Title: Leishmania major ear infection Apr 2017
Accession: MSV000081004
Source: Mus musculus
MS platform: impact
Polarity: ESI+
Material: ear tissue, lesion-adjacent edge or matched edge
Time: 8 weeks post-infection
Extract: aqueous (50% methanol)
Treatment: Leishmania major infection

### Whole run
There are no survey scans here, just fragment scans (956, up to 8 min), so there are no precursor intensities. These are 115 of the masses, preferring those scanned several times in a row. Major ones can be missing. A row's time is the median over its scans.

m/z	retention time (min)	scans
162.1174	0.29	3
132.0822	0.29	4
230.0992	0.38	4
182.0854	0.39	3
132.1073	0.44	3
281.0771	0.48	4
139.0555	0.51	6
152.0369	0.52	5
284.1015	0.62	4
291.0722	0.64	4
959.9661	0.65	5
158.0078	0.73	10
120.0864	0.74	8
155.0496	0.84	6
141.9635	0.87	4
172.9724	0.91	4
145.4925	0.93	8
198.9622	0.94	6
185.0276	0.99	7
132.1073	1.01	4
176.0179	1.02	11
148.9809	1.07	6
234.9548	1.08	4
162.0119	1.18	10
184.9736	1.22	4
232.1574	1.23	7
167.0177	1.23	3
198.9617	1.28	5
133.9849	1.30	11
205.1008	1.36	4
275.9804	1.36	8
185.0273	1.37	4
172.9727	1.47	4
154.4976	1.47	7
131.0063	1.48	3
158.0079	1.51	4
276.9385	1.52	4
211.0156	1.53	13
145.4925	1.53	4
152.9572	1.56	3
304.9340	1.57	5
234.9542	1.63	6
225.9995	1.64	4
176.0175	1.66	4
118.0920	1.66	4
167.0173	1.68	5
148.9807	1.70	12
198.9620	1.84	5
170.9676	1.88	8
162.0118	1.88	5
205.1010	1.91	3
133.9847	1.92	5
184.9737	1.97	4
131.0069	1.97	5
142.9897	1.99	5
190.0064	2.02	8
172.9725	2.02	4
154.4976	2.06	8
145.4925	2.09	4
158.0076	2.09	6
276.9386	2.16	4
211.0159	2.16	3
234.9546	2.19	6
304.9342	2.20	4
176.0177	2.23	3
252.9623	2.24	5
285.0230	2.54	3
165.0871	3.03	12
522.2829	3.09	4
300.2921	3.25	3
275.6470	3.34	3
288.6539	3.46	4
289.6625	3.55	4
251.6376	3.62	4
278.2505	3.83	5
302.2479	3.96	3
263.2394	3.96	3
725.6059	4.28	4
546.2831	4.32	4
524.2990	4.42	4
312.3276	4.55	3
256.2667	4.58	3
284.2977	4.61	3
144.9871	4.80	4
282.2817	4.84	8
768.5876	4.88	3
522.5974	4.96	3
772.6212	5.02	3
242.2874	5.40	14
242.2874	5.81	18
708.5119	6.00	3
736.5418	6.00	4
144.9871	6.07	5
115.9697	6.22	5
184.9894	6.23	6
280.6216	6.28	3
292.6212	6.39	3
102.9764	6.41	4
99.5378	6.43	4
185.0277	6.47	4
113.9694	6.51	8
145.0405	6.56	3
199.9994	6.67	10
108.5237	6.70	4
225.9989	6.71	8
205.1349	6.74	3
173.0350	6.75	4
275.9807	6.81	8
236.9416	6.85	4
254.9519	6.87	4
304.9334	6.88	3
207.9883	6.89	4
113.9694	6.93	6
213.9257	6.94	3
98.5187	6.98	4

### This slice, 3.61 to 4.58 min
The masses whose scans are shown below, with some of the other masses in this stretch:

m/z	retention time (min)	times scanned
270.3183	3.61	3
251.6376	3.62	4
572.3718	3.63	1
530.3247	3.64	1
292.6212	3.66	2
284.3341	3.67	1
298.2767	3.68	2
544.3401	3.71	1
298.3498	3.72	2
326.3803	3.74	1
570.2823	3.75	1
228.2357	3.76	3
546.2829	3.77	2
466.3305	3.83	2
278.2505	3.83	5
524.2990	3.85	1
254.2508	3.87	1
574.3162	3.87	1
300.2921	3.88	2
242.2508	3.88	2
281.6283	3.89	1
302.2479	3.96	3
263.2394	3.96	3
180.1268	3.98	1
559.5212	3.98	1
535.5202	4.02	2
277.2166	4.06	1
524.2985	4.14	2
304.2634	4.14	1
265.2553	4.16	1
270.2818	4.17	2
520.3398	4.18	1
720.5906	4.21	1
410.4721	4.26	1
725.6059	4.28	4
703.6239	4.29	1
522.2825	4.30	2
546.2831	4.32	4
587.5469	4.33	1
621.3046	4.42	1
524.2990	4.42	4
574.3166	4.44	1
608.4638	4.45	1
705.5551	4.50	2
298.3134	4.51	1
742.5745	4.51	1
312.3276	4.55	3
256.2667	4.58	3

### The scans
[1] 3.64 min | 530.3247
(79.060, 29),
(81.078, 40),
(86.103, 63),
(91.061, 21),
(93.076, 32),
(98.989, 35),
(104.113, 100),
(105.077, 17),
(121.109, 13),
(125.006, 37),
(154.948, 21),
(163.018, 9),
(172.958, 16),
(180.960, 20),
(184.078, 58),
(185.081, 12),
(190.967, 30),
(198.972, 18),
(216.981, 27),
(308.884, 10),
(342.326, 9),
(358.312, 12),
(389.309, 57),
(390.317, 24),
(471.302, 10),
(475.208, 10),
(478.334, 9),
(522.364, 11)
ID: The ion is C27H49NO7P+. This scan alone may not settle the call. Much of the strong signal is not assigned to this ion.

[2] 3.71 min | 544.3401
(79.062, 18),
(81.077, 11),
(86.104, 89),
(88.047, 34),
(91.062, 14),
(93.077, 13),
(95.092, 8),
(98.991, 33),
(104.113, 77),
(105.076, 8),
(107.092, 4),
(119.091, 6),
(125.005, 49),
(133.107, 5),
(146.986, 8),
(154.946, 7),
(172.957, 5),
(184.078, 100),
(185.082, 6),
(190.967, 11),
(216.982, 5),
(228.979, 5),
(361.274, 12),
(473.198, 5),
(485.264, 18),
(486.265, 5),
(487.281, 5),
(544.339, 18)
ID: Probably LPC 20:4, C28H50NO7P, as [M+H]+. Much of the strong signal is not assigned to this ion.

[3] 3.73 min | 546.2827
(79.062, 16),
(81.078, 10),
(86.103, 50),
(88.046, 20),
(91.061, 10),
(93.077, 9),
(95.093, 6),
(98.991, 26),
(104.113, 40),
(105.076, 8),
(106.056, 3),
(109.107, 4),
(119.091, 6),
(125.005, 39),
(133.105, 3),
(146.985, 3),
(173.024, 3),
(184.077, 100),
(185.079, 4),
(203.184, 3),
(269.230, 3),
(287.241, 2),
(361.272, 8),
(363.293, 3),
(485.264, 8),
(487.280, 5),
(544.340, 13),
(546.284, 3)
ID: Tentatively the lipid LPS 20:4 (C26H44NO9P, [M+H]+). Much of the strong signal is not assigned to this ion.

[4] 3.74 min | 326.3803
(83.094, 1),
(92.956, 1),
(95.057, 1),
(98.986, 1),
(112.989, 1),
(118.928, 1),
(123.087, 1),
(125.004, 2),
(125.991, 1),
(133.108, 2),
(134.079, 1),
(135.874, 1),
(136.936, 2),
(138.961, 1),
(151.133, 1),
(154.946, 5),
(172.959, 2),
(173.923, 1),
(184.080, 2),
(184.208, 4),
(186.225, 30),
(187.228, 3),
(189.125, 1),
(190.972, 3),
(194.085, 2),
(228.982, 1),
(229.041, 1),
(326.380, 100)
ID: The ion is C22H48N+. This scan alone may not settle the call.

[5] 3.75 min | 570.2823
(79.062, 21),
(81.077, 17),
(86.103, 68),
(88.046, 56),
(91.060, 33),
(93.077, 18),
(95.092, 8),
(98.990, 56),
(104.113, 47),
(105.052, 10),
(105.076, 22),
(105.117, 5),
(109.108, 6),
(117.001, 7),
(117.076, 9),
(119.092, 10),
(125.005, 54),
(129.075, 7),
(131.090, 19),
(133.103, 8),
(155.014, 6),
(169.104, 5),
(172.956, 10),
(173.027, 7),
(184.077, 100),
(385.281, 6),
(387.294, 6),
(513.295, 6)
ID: Best ion formula, uncertain: C28H45NO9P+. The call may need more than this one scan. Much of the strong signal is not assigned to this ion.

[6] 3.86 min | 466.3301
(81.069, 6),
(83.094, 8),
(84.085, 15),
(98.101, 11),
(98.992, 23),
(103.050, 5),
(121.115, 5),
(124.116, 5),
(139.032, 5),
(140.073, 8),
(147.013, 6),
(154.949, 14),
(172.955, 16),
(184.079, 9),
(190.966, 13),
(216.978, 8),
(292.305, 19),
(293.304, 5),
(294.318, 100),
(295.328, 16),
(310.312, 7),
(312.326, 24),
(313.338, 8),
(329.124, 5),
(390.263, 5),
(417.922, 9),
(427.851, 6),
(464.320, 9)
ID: The ion is C23H49NO6P+.

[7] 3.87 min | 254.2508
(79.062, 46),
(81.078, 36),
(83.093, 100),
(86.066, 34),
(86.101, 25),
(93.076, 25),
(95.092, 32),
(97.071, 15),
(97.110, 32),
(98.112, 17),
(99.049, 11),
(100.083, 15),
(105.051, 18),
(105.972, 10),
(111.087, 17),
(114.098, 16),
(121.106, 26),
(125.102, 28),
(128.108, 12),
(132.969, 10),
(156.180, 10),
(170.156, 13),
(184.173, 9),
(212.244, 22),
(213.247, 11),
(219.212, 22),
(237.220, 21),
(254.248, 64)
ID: No confident formula. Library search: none.

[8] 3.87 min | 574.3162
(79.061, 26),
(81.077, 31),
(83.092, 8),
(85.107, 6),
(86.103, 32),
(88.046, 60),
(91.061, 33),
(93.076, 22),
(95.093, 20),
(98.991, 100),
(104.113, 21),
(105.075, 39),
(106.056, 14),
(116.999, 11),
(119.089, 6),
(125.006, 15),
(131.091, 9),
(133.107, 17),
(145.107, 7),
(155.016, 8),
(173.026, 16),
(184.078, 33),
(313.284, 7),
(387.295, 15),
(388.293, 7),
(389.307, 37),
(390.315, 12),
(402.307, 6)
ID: Best ion formula, uncertain: C28H49NO9P+. Much of the strong signal is not assigned to this ion.

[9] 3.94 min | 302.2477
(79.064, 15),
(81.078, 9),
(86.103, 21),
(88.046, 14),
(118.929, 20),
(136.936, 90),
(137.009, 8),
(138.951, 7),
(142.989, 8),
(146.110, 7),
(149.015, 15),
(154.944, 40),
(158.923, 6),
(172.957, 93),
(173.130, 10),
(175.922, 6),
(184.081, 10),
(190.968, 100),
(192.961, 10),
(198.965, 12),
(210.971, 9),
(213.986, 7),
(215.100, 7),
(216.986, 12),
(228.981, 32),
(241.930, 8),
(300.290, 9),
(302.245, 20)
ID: Best ion formula, uncertain: C20H32NO+. Much of the strong signal is not assigned to this ion.

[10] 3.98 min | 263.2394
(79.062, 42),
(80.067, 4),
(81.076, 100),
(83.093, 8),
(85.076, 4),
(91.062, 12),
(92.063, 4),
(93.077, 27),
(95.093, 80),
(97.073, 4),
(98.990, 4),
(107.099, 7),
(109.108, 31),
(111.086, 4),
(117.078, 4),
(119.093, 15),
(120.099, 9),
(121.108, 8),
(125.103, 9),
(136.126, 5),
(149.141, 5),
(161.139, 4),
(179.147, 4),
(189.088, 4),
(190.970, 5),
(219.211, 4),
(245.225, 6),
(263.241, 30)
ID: The ion is C18H31O+. Much of the strong signal is not assigned to this ion.

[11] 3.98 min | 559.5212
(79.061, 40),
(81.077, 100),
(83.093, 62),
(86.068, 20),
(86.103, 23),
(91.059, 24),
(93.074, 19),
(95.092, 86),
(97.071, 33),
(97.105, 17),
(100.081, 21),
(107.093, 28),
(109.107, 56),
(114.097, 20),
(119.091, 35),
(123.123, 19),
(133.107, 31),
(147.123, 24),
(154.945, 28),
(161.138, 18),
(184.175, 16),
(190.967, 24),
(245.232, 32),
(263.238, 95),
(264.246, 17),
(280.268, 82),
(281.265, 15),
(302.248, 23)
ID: Best ion formula, uncertain: C36H67N2O2+. Another ion of the same compound would help confirm this. Much of the strong signal is not assigned to this ion.

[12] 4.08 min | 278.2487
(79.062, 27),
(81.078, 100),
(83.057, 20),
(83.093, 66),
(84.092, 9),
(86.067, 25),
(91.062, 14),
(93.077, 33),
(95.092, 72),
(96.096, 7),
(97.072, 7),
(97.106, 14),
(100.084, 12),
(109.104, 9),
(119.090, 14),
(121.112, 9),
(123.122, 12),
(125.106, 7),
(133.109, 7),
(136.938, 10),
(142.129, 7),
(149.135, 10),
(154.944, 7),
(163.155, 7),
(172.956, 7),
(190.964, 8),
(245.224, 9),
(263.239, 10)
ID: No confident formula. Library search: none.

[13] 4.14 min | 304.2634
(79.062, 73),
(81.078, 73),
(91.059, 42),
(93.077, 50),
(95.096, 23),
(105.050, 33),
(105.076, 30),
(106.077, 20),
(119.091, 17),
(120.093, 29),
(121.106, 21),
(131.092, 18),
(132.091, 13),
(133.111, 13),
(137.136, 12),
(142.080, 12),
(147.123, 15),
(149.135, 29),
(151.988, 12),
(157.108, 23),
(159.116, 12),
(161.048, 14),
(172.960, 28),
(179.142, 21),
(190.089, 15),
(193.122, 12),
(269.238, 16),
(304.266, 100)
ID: Best ion formula, uncertain: C20H34NO+. Much of the strong signal is not assigned to this ion.

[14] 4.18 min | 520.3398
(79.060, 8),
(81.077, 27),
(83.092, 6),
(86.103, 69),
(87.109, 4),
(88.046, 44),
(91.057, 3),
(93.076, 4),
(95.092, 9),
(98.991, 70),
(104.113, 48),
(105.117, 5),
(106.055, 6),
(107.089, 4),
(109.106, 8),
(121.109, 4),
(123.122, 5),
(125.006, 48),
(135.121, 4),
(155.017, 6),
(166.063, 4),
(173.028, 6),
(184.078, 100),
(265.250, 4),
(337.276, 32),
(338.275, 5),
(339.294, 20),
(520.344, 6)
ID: Tentatively the lipid LPC 18:2 (C26H50NO7P, [M+H]+). Much of the strong signal is not assigned to this ion.

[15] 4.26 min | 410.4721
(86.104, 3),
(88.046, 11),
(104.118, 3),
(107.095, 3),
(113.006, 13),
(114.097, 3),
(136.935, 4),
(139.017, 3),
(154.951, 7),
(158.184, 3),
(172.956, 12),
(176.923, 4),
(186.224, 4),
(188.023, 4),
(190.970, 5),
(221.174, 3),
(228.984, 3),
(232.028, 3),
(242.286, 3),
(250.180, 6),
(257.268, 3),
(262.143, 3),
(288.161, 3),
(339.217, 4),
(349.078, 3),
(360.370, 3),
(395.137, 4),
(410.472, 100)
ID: Best ion formula, uncertain: C28H60N+.

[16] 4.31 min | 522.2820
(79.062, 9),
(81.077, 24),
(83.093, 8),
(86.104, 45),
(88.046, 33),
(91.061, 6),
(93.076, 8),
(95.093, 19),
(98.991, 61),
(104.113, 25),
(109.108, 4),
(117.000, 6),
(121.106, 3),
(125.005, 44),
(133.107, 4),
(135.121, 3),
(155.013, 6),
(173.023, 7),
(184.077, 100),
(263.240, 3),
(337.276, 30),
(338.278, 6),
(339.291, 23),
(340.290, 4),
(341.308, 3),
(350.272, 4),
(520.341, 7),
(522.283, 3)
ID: Tentatively the lipid LPS 18:2 (C24H44NO9P, [M+H]+). Much of the strong signal is not assigned to this ion.

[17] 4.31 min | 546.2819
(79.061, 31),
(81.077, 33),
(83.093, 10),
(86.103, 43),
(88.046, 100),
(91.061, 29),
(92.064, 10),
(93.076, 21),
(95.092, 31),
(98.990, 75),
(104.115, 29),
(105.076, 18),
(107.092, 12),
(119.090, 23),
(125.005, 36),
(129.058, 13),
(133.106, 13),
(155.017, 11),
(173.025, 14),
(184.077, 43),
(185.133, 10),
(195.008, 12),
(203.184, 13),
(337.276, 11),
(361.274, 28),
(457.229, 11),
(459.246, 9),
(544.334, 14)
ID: Best ion formula, uncertain: C24H46NNaO9P+. Another ion of the same compound would help confirm this. Much of the strong signal is not assigned to this ion.

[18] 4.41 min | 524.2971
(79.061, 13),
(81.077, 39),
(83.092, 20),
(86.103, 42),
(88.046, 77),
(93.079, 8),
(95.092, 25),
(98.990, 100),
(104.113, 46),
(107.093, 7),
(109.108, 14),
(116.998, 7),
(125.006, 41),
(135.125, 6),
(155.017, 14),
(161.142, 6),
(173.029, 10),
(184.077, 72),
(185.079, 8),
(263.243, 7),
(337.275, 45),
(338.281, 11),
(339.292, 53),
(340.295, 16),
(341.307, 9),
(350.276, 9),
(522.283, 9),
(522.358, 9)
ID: The ion is C24H47NO9P+. Much of the strong signal is not assigned to this ion.

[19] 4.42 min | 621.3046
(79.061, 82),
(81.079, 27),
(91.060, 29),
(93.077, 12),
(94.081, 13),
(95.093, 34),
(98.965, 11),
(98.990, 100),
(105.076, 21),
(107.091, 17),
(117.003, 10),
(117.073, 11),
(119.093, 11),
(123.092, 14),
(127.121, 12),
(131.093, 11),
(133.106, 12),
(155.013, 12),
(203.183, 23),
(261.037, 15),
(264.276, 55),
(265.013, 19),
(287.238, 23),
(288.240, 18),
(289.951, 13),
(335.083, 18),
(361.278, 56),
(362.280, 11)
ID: Best ion formula, uncertain: C29H50O12P+. This scan alone may not settle the call. Much of the strong signal is not assigned to this ion.

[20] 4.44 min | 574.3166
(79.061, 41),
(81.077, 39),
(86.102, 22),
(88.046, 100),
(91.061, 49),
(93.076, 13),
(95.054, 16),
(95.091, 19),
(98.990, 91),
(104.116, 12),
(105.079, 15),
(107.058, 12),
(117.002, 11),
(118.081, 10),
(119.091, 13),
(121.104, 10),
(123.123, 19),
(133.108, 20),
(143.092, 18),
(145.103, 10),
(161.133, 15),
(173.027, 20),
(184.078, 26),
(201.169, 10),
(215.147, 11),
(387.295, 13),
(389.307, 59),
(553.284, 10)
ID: Best ion formula, uncertain: C28H49NO9P+. Much of the strong signal is not assigned to this ion.

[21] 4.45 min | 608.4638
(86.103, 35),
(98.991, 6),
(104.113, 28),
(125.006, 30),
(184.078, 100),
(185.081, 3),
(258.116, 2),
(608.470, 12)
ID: Ion C32H67NO7P+, likely [M+H]+ of C32H66NO7P; structure open. Likely class: Glycerophospholipids.
Peaks:
- 184.078 C12H10NO+
- 608.470 C32H67NO7P+ precursor

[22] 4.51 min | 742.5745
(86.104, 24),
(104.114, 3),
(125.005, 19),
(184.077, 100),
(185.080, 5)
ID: Ion C42H81NO7P+, likely [M+H]+ of C42H80NO7P; structure open. Likely class: Glycerophospholipids.
Peaks:
- 184.077 C12H10NO+

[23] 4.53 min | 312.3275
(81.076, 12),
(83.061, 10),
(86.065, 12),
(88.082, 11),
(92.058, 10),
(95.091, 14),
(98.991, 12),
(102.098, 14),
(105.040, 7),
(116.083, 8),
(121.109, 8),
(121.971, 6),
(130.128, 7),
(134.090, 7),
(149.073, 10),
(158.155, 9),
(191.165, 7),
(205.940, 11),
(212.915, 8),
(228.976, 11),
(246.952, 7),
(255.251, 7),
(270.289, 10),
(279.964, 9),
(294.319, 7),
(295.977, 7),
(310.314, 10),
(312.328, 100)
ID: Mass differences fit H2O to 294.319. No confident formula. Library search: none.

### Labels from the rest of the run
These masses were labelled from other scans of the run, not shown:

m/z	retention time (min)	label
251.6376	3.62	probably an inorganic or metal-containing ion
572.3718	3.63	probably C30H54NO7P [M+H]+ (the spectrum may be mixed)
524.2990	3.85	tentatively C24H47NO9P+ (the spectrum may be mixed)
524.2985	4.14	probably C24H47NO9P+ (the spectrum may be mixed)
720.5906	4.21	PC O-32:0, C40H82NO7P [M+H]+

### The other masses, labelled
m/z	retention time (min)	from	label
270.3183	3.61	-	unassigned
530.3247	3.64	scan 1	probably C27H49NO7P+ (the spectrum may be mixed)
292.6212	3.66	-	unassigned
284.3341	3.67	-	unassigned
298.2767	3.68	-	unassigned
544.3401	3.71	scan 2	likely LPC 20:4, C28H50NO7P [M+H]+ (the spectrum may be mixed)
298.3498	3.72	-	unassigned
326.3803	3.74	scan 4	probably C22H48N+
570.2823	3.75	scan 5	tentatively C28H45NO9P+ (the spectrum may be mixed)
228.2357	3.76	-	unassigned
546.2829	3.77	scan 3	tentatively LPS 20:4, C26H44NO9P [M+H]+ (the spectrum may be mixed)
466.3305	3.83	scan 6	probably C23H49NO6P+
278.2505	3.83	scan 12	unassigned
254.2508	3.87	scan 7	unassigned
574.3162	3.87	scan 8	tentatively C28H49NO9P+ (the spectrum may be mixed)
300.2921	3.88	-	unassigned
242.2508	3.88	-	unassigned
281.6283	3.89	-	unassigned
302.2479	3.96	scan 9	tentatively C20H32NO+ (the spectrum may be mixed)
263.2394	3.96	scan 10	probably C18H31O+ (the spectrum may be mixed)
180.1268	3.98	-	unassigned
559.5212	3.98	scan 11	tentatively C36H67N2O2+ (the spectrum may be mixed)
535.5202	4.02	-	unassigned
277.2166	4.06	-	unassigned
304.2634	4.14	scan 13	tentatively C20H34NO+ (the spectrum may be mixed)
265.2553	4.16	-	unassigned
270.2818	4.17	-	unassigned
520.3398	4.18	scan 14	tentatively LPC 18:2, C26H50NO7P [M+H]+ (the spectrum may be mixed)
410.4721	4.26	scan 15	tentatively C28H60N+
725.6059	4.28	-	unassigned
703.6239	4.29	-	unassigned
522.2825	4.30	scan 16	tentatively LPS 18:2, C24H44NO9P [M+H]+ (the spectrum may be mixed)
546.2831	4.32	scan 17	tentatively C24H46NNaO9P+ (the spectrum may be mixed)
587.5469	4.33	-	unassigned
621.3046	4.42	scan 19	tentatively C29H50O12P+ (the spectrum may be mixed)
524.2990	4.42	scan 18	probably C24H47NO9P+ (the spectrum may be mixed)
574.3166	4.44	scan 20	tentatively C28H49NO9P+ (the spectrum may be mixed)
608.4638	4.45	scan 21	probably C32H66NO7P [M+H]+
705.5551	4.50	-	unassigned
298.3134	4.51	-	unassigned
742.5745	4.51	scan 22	probably C42H80NO7P [M+H]+
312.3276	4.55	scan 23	unassigned
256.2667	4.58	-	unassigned